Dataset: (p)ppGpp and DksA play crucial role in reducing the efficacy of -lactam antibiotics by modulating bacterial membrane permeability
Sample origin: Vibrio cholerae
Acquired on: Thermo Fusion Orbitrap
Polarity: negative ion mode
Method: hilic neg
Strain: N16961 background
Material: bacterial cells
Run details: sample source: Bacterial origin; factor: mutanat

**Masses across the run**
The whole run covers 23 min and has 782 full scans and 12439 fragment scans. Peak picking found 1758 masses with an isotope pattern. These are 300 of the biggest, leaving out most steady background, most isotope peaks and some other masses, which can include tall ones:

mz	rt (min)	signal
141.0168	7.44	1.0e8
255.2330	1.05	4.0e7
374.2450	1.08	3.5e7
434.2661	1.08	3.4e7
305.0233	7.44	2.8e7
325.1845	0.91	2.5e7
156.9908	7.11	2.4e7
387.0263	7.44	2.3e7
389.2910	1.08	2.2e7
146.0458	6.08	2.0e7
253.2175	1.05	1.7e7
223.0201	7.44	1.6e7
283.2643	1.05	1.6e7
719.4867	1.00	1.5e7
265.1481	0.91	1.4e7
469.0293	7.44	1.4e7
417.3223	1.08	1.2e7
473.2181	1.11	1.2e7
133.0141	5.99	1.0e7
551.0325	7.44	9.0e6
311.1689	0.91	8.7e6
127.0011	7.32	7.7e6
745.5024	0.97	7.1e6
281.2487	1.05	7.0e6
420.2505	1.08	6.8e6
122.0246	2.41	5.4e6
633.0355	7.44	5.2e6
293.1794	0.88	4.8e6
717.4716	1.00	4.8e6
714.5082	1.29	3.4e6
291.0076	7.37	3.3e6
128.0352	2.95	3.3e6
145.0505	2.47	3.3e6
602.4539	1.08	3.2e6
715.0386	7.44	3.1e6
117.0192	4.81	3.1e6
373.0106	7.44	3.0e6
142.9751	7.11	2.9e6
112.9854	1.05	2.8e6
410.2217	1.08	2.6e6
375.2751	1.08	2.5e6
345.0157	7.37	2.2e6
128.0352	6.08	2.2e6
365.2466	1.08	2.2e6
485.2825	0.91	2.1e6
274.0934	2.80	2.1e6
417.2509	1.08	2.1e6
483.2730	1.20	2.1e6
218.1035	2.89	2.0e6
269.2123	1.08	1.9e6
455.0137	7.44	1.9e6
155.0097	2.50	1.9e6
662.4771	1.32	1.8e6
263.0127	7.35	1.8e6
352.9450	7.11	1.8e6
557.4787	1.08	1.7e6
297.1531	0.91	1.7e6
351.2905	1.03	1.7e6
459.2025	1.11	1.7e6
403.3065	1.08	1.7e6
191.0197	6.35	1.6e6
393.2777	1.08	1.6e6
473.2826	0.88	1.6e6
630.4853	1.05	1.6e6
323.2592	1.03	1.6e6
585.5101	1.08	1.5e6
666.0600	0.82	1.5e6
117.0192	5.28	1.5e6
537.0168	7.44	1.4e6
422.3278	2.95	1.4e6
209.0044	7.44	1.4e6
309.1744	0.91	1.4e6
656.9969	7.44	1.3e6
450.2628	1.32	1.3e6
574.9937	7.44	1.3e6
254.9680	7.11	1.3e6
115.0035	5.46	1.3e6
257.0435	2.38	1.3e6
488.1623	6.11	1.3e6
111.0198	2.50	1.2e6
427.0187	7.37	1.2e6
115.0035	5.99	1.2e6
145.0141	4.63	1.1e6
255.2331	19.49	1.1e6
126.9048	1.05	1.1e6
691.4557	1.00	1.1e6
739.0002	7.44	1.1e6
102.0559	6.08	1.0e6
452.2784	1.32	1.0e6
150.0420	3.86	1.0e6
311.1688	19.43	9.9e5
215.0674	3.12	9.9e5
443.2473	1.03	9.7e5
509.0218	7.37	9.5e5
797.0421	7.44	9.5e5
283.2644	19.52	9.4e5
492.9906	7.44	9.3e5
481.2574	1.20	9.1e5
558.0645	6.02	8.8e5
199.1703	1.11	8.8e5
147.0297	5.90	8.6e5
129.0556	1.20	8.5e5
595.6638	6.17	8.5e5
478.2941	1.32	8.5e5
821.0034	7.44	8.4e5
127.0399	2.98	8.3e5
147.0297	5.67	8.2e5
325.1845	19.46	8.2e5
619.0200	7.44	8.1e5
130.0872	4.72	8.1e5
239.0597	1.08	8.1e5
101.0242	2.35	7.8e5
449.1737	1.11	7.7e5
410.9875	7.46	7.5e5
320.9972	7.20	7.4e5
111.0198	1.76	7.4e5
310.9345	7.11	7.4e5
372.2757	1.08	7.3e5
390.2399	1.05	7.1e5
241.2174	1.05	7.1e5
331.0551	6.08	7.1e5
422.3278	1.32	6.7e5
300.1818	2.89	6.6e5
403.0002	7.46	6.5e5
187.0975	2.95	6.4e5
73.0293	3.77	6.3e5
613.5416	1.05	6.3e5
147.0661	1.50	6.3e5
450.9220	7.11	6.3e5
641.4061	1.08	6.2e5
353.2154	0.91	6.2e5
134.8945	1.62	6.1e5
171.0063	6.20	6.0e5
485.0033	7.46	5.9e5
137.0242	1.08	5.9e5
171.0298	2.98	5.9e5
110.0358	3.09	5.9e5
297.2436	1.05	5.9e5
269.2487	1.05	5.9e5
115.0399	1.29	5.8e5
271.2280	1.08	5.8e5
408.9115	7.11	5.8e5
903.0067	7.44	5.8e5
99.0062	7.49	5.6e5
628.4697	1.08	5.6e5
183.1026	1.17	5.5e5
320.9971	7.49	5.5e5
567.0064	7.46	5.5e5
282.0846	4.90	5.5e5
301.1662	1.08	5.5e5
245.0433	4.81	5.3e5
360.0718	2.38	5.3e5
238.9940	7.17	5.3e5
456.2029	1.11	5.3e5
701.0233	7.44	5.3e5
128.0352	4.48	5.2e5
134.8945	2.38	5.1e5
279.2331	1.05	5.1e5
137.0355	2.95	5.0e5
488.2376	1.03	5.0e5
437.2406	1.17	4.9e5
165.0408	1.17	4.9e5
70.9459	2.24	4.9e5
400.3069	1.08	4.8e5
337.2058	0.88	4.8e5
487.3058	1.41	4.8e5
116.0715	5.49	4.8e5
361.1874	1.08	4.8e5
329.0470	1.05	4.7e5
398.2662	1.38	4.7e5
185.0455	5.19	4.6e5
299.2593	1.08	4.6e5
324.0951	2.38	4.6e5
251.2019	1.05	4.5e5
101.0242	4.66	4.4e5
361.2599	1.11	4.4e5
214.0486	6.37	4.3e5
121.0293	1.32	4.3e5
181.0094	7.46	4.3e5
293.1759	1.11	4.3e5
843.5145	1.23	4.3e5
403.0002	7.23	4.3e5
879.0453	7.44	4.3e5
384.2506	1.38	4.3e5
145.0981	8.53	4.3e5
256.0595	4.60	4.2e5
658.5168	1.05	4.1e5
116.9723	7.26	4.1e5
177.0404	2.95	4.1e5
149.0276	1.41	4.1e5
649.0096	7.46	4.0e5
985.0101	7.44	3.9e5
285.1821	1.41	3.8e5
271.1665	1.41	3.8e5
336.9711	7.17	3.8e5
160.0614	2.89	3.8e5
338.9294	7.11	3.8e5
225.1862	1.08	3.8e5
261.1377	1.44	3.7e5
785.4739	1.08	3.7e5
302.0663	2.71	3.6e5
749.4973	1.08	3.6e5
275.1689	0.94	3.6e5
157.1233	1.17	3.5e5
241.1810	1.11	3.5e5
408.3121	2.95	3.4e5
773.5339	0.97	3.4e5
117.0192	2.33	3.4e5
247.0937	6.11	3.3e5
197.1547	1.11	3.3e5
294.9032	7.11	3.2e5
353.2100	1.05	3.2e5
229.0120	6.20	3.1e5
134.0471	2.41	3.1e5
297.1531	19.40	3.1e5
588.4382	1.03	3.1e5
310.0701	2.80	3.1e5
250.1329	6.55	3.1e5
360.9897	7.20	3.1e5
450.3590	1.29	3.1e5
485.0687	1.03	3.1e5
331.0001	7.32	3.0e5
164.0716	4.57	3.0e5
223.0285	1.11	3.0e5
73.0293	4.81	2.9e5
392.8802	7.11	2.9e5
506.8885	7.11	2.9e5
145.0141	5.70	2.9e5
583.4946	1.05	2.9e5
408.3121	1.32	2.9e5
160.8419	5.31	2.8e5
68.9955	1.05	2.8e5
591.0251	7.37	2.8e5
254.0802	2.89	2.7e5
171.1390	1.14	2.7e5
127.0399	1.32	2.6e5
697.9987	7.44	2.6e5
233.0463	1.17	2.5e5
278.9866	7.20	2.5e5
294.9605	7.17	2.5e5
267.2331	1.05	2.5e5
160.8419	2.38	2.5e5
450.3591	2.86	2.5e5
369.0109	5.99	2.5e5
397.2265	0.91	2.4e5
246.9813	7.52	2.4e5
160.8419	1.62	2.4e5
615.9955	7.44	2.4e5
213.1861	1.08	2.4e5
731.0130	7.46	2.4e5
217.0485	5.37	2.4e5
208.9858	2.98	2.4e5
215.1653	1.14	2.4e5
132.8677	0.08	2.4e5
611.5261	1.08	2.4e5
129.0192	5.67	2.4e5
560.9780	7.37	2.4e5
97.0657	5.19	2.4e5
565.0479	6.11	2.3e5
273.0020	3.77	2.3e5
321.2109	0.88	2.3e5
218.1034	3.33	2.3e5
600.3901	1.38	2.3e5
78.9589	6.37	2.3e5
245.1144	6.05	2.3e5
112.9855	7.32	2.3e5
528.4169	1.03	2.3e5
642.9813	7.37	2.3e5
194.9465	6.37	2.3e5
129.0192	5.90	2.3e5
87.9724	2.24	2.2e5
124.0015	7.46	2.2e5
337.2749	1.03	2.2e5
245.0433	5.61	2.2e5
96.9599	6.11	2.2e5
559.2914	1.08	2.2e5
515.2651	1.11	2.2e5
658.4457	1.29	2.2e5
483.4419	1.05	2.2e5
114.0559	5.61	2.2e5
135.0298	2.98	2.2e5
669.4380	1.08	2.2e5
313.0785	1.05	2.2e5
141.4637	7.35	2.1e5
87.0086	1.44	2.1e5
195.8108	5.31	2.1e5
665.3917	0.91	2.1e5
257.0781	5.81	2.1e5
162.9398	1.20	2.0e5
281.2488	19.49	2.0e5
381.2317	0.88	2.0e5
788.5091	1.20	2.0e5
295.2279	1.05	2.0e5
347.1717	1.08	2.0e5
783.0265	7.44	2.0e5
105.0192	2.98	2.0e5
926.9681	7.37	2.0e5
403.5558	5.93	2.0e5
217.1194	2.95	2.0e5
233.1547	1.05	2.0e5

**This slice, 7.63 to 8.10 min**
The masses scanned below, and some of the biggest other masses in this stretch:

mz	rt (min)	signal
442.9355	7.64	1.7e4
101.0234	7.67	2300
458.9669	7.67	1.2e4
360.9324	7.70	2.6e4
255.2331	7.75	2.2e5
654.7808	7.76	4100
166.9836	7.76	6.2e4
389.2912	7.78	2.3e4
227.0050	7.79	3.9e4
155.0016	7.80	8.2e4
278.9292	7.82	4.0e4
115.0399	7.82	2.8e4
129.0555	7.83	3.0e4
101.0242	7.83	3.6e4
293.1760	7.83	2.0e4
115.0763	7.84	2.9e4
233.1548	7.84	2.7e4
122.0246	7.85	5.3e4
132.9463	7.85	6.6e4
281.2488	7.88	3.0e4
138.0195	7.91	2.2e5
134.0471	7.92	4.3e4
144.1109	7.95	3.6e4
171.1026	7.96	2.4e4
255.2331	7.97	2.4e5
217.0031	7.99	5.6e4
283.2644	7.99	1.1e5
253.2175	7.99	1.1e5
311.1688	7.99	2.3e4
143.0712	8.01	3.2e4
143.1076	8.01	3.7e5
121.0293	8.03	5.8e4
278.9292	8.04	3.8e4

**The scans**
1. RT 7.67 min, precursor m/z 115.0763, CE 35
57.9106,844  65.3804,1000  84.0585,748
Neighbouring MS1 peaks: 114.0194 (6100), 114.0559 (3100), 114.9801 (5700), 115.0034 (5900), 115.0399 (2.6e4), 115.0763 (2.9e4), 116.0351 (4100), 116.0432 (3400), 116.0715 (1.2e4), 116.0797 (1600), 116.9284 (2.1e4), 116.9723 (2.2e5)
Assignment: Best ion formula, uncertain: C6H11O2-. This scan alone may not settle the call. The spectrum may be mixed.

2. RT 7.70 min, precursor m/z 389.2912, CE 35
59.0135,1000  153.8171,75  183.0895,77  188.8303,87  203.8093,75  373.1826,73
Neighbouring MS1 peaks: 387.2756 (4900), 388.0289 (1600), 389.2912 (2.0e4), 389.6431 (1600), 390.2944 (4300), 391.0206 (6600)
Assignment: Best ion formula, uncertain: C21H41O6-.
Peak formulas, by exact mass:
- 59.0135: C2H3O2-

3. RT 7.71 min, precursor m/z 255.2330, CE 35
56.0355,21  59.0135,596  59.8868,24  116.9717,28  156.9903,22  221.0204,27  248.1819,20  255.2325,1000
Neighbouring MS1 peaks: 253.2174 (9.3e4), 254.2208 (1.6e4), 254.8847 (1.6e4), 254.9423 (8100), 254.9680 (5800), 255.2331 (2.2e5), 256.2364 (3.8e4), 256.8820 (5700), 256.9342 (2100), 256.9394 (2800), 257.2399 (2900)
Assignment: Likely formula C16H32O2 ([M-H]-, ion C16H31O2-). Likely class: Fatty Acyls. This scan alone may not settle the call.
Peak formulas, by exact mass:
- 59.0135: C2H3O2-
- 255.2325: precursor

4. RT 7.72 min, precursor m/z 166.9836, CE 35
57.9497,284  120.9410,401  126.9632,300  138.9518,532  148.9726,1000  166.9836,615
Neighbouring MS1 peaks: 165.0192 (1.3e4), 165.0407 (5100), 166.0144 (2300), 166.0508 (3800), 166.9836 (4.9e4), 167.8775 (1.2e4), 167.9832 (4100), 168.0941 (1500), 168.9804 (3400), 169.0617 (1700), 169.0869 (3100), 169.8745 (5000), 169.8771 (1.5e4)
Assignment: Likely inorganic or metal-containing ion.

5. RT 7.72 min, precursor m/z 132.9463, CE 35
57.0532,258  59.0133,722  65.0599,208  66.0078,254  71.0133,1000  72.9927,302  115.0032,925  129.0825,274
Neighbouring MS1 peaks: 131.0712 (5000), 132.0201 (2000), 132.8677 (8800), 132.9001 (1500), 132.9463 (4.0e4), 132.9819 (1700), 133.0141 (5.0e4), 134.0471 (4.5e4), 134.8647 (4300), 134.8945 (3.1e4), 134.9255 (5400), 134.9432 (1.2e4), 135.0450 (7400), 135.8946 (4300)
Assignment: Unassigned. The spectrum may be mixed.

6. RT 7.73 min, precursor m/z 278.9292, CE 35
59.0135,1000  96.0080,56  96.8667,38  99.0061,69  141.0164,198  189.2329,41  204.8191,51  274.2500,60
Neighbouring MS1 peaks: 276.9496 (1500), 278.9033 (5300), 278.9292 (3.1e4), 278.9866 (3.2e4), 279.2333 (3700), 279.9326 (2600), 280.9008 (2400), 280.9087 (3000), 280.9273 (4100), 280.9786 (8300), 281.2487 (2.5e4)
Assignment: Probably not a sample metabolite as such: salt cluster ion, C4H6O8ClNaK-. The spectrum may be mixed.

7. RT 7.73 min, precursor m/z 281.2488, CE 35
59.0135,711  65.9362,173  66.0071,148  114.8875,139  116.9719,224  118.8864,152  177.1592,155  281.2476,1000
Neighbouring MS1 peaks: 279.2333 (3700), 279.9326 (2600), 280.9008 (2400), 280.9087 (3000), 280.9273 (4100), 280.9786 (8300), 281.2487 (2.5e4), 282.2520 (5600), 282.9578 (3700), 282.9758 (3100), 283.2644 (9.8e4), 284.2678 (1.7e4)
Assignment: Best ion formula, uncertain: C18H33O2-.

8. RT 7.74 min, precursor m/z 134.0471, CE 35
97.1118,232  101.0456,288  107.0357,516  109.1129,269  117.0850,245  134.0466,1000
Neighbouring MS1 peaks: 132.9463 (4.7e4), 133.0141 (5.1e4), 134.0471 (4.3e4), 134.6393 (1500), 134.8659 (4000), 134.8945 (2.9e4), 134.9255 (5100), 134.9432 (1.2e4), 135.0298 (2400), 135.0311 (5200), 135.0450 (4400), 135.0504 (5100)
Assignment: Best ion formula, uncertain: C5H4N5-.

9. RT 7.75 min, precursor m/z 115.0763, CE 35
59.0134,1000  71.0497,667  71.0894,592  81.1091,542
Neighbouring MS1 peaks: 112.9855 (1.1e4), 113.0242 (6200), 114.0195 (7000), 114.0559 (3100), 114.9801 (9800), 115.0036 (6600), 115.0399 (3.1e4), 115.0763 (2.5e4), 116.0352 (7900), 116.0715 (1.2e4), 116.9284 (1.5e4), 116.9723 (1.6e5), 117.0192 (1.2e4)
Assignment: Likely formula C6H12O2 ([M-H]-, ion C6H11O2-). The spectrum may be mixed.
Peak formulas, by exact mass:
- 59.0134: C2H3O2- (loss of C4H8)
- 71.0497: C4H7O- (loss of C2H4O)
Candidates for C6H12O2 [M-H]-, with the chance of each:
- Butyl acetate, CCCCOC(C)=O: 46%
- Isobutyl acetate, CC(=O)OCC(C)C: 5%
- something else: 49%

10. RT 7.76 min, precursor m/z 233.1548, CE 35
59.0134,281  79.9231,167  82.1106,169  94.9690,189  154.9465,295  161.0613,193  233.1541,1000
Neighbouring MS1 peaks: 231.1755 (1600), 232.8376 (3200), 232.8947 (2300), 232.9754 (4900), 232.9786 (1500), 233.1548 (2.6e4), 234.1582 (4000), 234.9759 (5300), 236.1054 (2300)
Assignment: Best ion formula, uncertain: C15H21O2-.

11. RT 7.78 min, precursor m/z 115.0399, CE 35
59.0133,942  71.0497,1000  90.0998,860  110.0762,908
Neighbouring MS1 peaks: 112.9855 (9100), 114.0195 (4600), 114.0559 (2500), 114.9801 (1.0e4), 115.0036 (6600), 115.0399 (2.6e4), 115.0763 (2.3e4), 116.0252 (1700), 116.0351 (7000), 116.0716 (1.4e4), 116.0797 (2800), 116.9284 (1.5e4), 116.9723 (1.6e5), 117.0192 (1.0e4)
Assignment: Likely formula C5H8O3 ([M-H]-, ion C5H7O3-). The spectrum may be mixed.
Peak formulas, by exact mass:
- 59.0133: C2H3O2- (loss of C3H4O)
- 71.0497: C4H7O- (loss of CO2)
Candidates for C5H8O3 [M-H]-, with the chance of each:
- 5-oxopentanoate, O=CCCCC(=O)O: 25%
- 3-Oxopentanoic acid, CCC(=O)CC(=O)O: 8%
- alpha-Ketoisovaleric acid, CC(C)C(=O)C(=O)O: 4%
- something else: 63%

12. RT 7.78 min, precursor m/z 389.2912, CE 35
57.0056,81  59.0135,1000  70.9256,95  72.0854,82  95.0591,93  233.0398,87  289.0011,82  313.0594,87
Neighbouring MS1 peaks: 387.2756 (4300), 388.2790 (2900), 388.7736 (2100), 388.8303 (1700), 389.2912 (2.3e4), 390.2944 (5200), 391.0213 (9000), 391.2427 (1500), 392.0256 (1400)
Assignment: Best ion formula, uncertain: C21H41O6-.
Peak formulas, by exact mass:
- 59.0135: C2H3O2-

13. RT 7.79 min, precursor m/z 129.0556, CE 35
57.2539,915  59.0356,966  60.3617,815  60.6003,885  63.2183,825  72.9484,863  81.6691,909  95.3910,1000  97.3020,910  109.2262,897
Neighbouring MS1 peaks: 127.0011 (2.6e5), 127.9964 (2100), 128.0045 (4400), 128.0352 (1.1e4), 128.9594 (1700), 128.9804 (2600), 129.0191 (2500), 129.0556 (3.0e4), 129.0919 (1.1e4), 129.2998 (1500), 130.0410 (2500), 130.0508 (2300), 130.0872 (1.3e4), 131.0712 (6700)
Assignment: Composition C6H9O3-; not identified further. This scan alone may not settle the call. Much of the strong signal is not assigned to this ion.

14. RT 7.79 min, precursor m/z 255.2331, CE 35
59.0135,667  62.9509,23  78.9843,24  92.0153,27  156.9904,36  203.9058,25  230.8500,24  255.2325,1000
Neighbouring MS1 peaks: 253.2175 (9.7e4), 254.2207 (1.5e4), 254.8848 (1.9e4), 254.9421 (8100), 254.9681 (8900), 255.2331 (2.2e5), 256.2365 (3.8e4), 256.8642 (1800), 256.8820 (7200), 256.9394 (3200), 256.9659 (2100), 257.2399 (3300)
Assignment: Composition C16H31O2-; not identified further.
Peak formulas, by exact mass:
- 59.0135: C2H3O2-
- 255.2325: precursor
Candidates for C16H32O2 [M-H]-, with the chance of each:
- tetradecan-2-yl acetate, CCCCCCCCCCCCC(C)OC(C)=O: 7%
- Tetradecyl acetate, CCCCCCCCCCCCCCOC(C)=O: 6%
- tetradecan-6-yl acetate, CCCCCCCCC(CCCCC)OC(C)=O: 4%
- tetradecan-7-yl acetate, CCCCCCCC(CCCCCC)OC(C)=O: 3%
- something else: 80%

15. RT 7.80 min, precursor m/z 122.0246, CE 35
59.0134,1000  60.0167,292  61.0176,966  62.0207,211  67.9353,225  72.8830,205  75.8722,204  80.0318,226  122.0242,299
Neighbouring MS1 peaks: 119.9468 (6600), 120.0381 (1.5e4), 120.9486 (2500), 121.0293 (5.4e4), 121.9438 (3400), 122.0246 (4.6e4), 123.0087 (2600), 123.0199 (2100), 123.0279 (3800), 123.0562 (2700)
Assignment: Composition C6H4NO2-; not identified further. This scan alone may not settle the call.

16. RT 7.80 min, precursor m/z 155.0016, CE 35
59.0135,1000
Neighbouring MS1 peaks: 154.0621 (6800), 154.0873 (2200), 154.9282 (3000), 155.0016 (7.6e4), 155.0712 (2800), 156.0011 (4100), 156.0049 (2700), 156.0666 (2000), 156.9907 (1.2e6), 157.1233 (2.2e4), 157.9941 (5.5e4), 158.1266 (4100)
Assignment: Best ion formula, uncertain: C3H7O5S-. This spectrum alone may not be enough to confirm it.
Peak formulas, by exact mass:
- 59.0135: C2H3O2- (loss of CH4O3S)
Candidates for C3H8O5S [M-H]-, with the chance of each:
- LLQ, O=S(=O)(O)CC(O)CO: 45%
- 2,2-dihydroxypropane-1-sulfonic acid, CC(O)(O)CS(=O)(=O)O: 3%
- something else: 52%

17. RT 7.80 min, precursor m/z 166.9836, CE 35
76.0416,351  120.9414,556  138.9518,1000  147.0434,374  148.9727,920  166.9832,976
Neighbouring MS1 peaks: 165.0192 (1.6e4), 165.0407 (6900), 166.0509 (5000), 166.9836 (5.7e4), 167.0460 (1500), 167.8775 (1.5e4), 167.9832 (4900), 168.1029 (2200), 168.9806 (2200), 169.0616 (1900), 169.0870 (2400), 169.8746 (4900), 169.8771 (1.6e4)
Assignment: Likely inorganic or metal-containing ion.

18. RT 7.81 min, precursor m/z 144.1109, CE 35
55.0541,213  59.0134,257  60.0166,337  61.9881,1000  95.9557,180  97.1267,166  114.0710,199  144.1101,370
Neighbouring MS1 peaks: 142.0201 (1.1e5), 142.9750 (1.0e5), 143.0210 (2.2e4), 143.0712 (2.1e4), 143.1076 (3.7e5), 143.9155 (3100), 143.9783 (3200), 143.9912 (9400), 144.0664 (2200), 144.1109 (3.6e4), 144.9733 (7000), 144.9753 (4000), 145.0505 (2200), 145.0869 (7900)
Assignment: Best ion formula, uncertain: C8H15O2-. The selected precursor is its M+1 isotope peak.

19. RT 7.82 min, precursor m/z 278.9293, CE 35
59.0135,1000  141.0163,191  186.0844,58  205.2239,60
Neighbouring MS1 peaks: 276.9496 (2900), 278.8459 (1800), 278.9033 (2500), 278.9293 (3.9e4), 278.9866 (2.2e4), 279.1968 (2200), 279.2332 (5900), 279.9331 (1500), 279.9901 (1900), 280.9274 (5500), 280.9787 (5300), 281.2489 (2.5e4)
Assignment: Probably not a sample metabolite as such: salt cluster ion, C4H6O8ClNaK-.

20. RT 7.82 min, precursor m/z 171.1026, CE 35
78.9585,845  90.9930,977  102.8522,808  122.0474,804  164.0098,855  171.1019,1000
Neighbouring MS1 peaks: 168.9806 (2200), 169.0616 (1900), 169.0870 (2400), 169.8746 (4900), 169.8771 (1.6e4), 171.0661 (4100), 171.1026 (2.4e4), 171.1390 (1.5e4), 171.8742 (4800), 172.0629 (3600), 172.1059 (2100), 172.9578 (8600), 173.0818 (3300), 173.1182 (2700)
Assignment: Best ion formula, uncertain: C9H15O3-. Much of the strong signal is not assigned to this ion.

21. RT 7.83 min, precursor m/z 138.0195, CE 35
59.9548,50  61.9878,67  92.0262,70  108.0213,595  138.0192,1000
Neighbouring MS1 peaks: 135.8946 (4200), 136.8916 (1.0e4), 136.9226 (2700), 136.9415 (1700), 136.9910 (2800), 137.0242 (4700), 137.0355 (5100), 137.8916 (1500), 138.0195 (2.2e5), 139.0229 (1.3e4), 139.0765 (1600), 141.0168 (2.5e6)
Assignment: Composition C6H4NO3-; not identified further.

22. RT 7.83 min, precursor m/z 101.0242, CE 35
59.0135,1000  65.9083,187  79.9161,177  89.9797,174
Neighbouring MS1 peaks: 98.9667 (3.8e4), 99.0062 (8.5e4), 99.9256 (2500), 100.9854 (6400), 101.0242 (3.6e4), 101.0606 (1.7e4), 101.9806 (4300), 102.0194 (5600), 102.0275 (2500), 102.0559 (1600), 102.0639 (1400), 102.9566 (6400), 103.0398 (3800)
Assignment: Composition C4H5O3-; not identified further. This scan alone may not settle the call.
Peak formulas, by exact mass:
- 59.0135: C2H3O2- (loss of C2H2O)

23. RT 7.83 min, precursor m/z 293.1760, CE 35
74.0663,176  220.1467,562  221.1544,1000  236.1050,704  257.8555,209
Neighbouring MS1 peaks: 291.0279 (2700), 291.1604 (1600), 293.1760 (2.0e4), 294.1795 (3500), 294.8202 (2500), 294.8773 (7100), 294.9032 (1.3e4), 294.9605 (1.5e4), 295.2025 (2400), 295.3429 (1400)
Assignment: Composition C17H25O4-; not identified further. Likely class: Prenol lipids.
Peak formulas, by exact mass:
- 220.1467: C14H20O2-•
- 221.1544: C14H21O2- (loss of C3H4O2)
- 236.1050: C13H16O4-•

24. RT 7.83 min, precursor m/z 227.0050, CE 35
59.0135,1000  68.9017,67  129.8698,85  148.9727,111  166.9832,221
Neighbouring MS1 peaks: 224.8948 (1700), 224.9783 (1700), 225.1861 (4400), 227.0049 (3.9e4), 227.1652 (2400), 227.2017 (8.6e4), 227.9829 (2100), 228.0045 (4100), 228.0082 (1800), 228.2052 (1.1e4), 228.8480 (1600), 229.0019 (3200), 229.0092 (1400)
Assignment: Tentative formulas, best first: C6H11O5S2- 0.12. The spectrum may be mixed.

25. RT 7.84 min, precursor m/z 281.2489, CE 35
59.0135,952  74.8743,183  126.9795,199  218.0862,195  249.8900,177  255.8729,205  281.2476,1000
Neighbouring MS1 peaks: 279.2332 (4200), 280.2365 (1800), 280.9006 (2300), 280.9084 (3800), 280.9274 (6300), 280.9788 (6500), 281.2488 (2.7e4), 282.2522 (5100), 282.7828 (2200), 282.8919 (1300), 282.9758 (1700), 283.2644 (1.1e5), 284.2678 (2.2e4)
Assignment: Best ion formula, uncertain: C18H33O2-.

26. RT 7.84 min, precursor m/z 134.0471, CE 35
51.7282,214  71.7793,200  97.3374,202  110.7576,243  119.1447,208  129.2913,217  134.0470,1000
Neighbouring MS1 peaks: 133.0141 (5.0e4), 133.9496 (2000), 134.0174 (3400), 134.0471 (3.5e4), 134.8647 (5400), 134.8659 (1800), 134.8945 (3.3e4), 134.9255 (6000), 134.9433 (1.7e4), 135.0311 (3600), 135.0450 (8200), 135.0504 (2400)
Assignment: Composition C5H4N5-; not identified further. This scan alone may not settle the call. Much of the strong signal is not assigned to this ion.

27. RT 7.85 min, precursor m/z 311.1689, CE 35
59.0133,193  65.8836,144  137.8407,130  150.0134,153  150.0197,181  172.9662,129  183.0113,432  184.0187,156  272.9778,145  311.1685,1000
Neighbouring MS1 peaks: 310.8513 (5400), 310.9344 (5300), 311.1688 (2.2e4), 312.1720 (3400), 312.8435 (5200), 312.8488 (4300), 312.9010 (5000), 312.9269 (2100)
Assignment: Composition C17H27O3S-; not identified further. This scan alone may not settle the call.

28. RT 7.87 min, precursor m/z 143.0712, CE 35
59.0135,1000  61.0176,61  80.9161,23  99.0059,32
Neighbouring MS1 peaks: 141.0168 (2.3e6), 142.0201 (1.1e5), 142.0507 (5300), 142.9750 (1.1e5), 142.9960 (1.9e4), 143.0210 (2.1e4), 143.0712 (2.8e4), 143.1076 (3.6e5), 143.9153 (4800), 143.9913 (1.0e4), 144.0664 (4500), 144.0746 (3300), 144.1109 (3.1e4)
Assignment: Likely formula C7H12O3 ([M-H]-, ion C7H11O3-). The spectrum may be mixed.
Peak formulas, by exact mass:
- 59.0135: C2H3O2- (loss of C5H8O)

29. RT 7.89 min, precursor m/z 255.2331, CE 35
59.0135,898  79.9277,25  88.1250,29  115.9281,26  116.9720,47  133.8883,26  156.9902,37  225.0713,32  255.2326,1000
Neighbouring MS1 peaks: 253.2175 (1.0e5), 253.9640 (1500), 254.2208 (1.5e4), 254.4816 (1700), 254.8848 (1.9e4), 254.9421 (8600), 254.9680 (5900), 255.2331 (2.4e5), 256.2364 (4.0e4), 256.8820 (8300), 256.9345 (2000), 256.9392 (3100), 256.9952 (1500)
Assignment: Likely formula C16H32O2 ([M-H]-, ion C16H31O2-). This scan alone may not settle the call.
Peak formulas, by exact mass:
- 59.0135: C2H3O2-
- 255.2326: precursor
Candidates for C16H32O2 [M-H]-, with the chance of each:
- Tetradecyl acetate, CCCCCCCCCCCCCCOC(C)=O: 11%
- something else: 89%

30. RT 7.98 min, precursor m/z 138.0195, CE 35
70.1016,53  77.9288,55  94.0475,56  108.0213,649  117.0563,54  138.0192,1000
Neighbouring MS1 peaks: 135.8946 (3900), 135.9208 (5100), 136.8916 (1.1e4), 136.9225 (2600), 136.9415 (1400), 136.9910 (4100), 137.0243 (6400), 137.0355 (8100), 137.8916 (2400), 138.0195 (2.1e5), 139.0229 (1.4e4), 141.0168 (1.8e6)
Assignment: Likely formula C6H5NO3 ([M-H]-, ion C6H4NO3-).

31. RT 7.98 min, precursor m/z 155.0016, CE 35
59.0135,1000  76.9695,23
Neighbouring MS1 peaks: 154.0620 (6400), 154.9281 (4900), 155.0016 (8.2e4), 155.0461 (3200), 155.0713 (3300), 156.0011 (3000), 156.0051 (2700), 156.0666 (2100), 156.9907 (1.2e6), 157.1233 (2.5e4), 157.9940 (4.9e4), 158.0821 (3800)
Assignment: Best ion formula, uncertain: C3H7O5S-. This spectrum alone may not be enough to confirm it.
Peak formulas, by exact mass:
- 59.0135: C2H3O2- (loss of CH4O3S)
Candidates for C3H8O5S [M-H]-, with the chance of each:
- LLQ, O=S(=O)(O)CC(O)CO: 45%
- 2,2-dihydroxypropane-1-sulfonic acid, CC(O)(O)CS(=O)(=O)O: 3%
- something else: 52%

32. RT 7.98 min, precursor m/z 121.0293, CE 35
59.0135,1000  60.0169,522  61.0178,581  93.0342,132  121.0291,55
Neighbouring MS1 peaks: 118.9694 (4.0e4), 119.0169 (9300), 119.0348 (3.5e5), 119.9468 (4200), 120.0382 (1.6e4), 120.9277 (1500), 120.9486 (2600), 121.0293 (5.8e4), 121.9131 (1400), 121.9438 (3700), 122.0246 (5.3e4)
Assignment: Likely formula C7H6O2 ([M-H]-, ion C7H5O2-).

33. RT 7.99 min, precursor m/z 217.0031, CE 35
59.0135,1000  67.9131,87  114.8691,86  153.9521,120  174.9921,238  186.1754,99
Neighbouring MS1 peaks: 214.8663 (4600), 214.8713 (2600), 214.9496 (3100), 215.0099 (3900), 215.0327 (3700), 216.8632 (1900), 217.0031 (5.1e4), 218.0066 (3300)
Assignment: Precursor loses C2H2O to 174.9921.

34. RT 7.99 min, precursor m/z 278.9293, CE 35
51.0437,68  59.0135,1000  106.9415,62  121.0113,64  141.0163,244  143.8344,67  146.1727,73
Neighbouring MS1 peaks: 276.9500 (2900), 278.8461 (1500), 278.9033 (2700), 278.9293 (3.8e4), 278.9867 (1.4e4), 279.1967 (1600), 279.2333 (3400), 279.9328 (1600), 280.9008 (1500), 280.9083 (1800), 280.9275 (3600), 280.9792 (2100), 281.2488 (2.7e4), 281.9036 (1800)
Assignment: Probably not a sample metabolite as such: salt cluster ion, C4H6O8ClNaK-.

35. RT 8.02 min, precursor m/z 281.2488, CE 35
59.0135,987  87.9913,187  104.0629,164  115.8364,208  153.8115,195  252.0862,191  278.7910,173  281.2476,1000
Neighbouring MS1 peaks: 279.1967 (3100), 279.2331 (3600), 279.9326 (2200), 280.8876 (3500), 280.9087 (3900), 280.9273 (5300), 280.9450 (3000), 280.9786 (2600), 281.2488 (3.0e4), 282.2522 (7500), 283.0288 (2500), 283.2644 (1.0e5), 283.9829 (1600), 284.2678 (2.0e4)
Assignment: Best ion formula, uncertain: C18H33O2-. This scan alone may not settle the call.
Peak formulas, by exact mass:
- 59.0135: C2H3O2-
- 104.0629: C8H8-•
- 281.2476: precursor

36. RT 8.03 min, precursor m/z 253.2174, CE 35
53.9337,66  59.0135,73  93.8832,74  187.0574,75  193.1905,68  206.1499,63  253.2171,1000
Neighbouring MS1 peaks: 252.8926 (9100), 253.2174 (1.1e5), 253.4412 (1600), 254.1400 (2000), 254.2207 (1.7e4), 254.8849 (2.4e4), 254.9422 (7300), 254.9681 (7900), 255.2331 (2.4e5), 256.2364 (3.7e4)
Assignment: Best ion formula, uncertain: C16H29O2-.

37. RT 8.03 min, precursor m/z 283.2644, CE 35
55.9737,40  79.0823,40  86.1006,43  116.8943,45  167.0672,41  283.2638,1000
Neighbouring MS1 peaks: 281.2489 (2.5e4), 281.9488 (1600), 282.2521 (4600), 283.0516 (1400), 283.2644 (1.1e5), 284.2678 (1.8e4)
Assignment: Best ion formula, uncertain: C18H35O2-.

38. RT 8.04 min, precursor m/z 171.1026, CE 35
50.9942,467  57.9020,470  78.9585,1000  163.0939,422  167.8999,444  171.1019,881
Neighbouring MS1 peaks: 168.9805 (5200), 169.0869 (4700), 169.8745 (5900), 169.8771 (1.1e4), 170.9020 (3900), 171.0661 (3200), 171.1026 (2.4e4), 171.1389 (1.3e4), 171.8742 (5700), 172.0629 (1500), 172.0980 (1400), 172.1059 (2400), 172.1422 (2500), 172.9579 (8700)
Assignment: Best ion formula, uncertain: C9H15O3-. Much of the strong signal is not assigned to this ion.

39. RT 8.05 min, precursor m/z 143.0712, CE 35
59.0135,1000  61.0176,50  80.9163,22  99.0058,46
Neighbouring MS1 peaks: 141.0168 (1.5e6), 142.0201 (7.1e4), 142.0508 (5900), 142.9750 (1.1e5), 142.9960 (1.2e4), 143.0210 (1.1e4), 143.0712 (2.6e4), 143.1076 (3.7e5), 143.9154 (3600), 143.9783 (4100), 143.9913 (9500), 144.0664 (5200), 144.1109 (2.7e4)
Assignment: Likely formula C7H12O3 ([M-H]-, ion C7H11O3-). The spectrum may be mixed.
Peak formulas, by exact mass:
- 59.0135: C2H3O2- (loss of C5H8O)

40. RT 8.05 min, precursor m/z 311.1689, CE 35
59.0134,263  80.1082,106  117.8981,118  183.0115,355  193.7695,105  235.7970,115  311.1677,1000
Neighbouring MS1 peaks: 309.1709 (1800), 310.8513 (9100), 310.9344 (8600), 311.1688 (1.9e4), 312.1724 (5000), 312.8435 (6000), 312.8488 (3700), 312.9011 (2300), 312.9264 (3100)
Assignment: Likely formula C17H28O3S ([M-H]-, ion C17H27O3S-). Likely class: Benzene and substituted derivatives. This scan alone may not settle the call.
Peak formulas, by exact mass:
- 59.0134: C2H3O2-
- 183.0115: C8H7O3S-
- 311.1677: precursor
Candidates for C17H28O3S [M-H]-, with the chance of each:
- 4-undecan-3-ylbenzenesulfonic acid, CCCCCCCCC(CC)c1ccc(S(=O)(=O)O)cc1: 5%
- C11-LAS, CCCCCCC(CCCC)c1ccc(S(=O)(=O)O)cc1: 5%
- 4-undecan-4-ylbenzenesulfonic acid, CCCCCCCC(CCC)c1ccc(S(=O)(=O)O)cc1 (in silico): 3%
- 4-undecylbenzenesulfonic acid, CCCCCCCCCCCc1ccc(S(=O)(=O)O)cc1: 3%
- something else: 84%

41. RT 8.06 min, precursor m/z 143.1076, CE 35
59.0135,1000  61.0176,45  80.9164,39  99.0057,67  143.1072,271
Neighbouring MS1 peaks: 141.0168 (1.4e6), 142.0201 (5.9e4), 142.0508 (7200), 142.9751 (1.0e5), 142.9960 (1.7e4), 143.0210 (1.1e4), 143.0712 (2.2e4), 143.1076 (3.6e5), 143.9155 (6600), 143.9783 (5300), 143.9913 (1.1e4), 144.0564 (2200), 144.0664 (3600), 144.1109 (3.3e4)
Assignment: Likely formula C8H16O2 ([M-H]-, ion C8H15O2-).
Peak formulas, by exact mass:
- 59.0135: C2H3O2- (loss of C6H12)
- 143.1072: precursor
Candidates for C8H16O2 [M-H]-, with the chance of each:
- octanoate, CCCCCCCC(=O)O: 33%
- Hexyl acetate, CCCCCCOC(C)=O: 4%
- something else: 63%

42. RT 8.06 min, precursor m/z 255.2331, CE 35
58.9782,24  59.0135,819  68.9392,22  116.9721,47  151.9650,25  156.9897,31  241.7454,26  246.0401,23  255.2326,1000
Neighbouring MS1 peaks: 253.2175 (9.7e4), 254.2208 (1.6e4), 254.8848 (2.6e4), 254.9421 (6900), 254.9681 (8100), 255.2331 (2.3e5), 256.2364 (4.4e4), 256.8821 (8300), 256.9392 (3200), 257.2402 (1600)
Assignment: Likely formula C16H32O2 ([M-H]-, ion C16H31O2-). Likely class: Fatty Acyls. This scan alone may not settle the call.
Peak formulas, by exact mass:
- 59.0135: C2H3O2-
- 255.2326: precursor

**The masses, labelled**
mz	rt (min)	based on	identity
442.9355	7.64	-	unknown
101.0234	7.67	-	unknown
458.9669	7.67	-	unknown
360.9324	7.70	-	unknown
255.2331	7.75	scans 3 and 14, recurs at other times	probably C16H32O2 [M-H]- (perhaps background, or a peak's tail)
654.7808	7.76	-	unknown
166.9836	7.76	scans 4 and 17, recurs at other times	probably an inorganic or metal-containing ion (perhaps background, or a peak's tail)
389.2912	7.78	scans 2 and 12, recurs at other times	tentatively C21H41O6- (perhaps background, or a peak's tail)
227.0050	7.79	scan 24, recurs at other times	unknown (perhaps background, or a peak's tail)
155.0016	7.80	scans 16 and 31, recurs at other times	tentatively C3H7O5S- (perhaps background, or a peak's tail)
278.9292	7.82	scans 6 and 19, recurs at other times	probably a salt cluster ion (perhaps background, or a peak's tail)
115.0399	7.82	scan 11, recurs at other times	probably C5H8O3 [M-H]- (the spectrum may be mixed) (perhaps background, or a peak's tail)
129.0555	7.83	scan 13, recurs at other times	probably C6H9O3- (the spectrum may be mixed) (perhaps background, or a peak's tail)
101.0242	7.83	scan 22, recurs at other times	probably C4H5O3- (perhaps background, or a peak's tail)
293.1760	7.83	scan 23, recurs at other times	C17H25O4- (perhaps background, or a peak's tail)
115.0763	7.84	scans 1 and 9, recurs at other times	probably C6H12O2 [M-H]- (the spectrum may be mixed) (perhaps background, or a peak's tail)
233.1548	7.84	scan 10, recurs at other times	tentatively C15H21O2- (perhaps background, or a peak's tail)
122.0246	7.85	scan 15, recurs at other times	probably C6H4NO2- (perhaps background, or a peak's tail)
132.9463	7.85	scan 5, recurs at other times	unknown (perhaps background, or a peak's tail)
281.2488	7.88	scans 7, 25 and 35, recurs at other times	tentatively C18H33O2- (perhaps background, or a peak's tail)
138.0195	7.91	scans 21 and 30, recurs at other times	probably C6H5NO3 [M-H]- (perhaps background, or a peak's tail)
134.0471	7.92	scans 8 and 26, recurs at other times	tentatively C5H4N5- (perhaps background, or a peak's tail)
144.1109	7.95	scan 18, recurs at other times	perhaps an isotope peak of C8H15O2- (perhaps background, or a peak's tail)
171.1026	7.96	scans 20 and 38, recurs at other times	tentatively C9H15O3- (the spectrum may be mixed) (perhaps background, or a peak's tail)
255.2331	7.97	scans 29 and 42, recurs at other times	probably C16H32O2 [M-H]- (perhaps background, or a peak's tail)
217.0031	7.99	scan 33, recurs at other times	unknown (perhaps background, or a peak's tail)
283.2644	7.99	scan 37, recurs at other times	tentatively C18H35O2- (perhaps background, or a peak's tail)
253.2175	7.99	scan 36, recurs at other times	tentatively C16H29O2- (perhaps background, or a peak's tail)
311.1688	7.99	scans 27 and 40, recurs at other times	probably C17H28O3S [M-H]- (perhaps background, or a peak's tail)
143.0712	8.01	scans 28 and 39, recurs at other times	probably C7H12O3 [M-H]- (the spectrum may be mixed) (perhaps background, or a peak's tail)
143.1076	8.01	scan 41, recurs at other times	probably C8H16O2 [M-H]- (perhaps background, or a peak's tail)
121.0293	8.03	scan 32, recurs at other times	probably C7H6O2 [M-H]- (perhaps background, or a peak's tail)
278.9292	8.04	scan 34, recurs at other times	probably a salt cluster ion (perhaps background, or a peak's tail)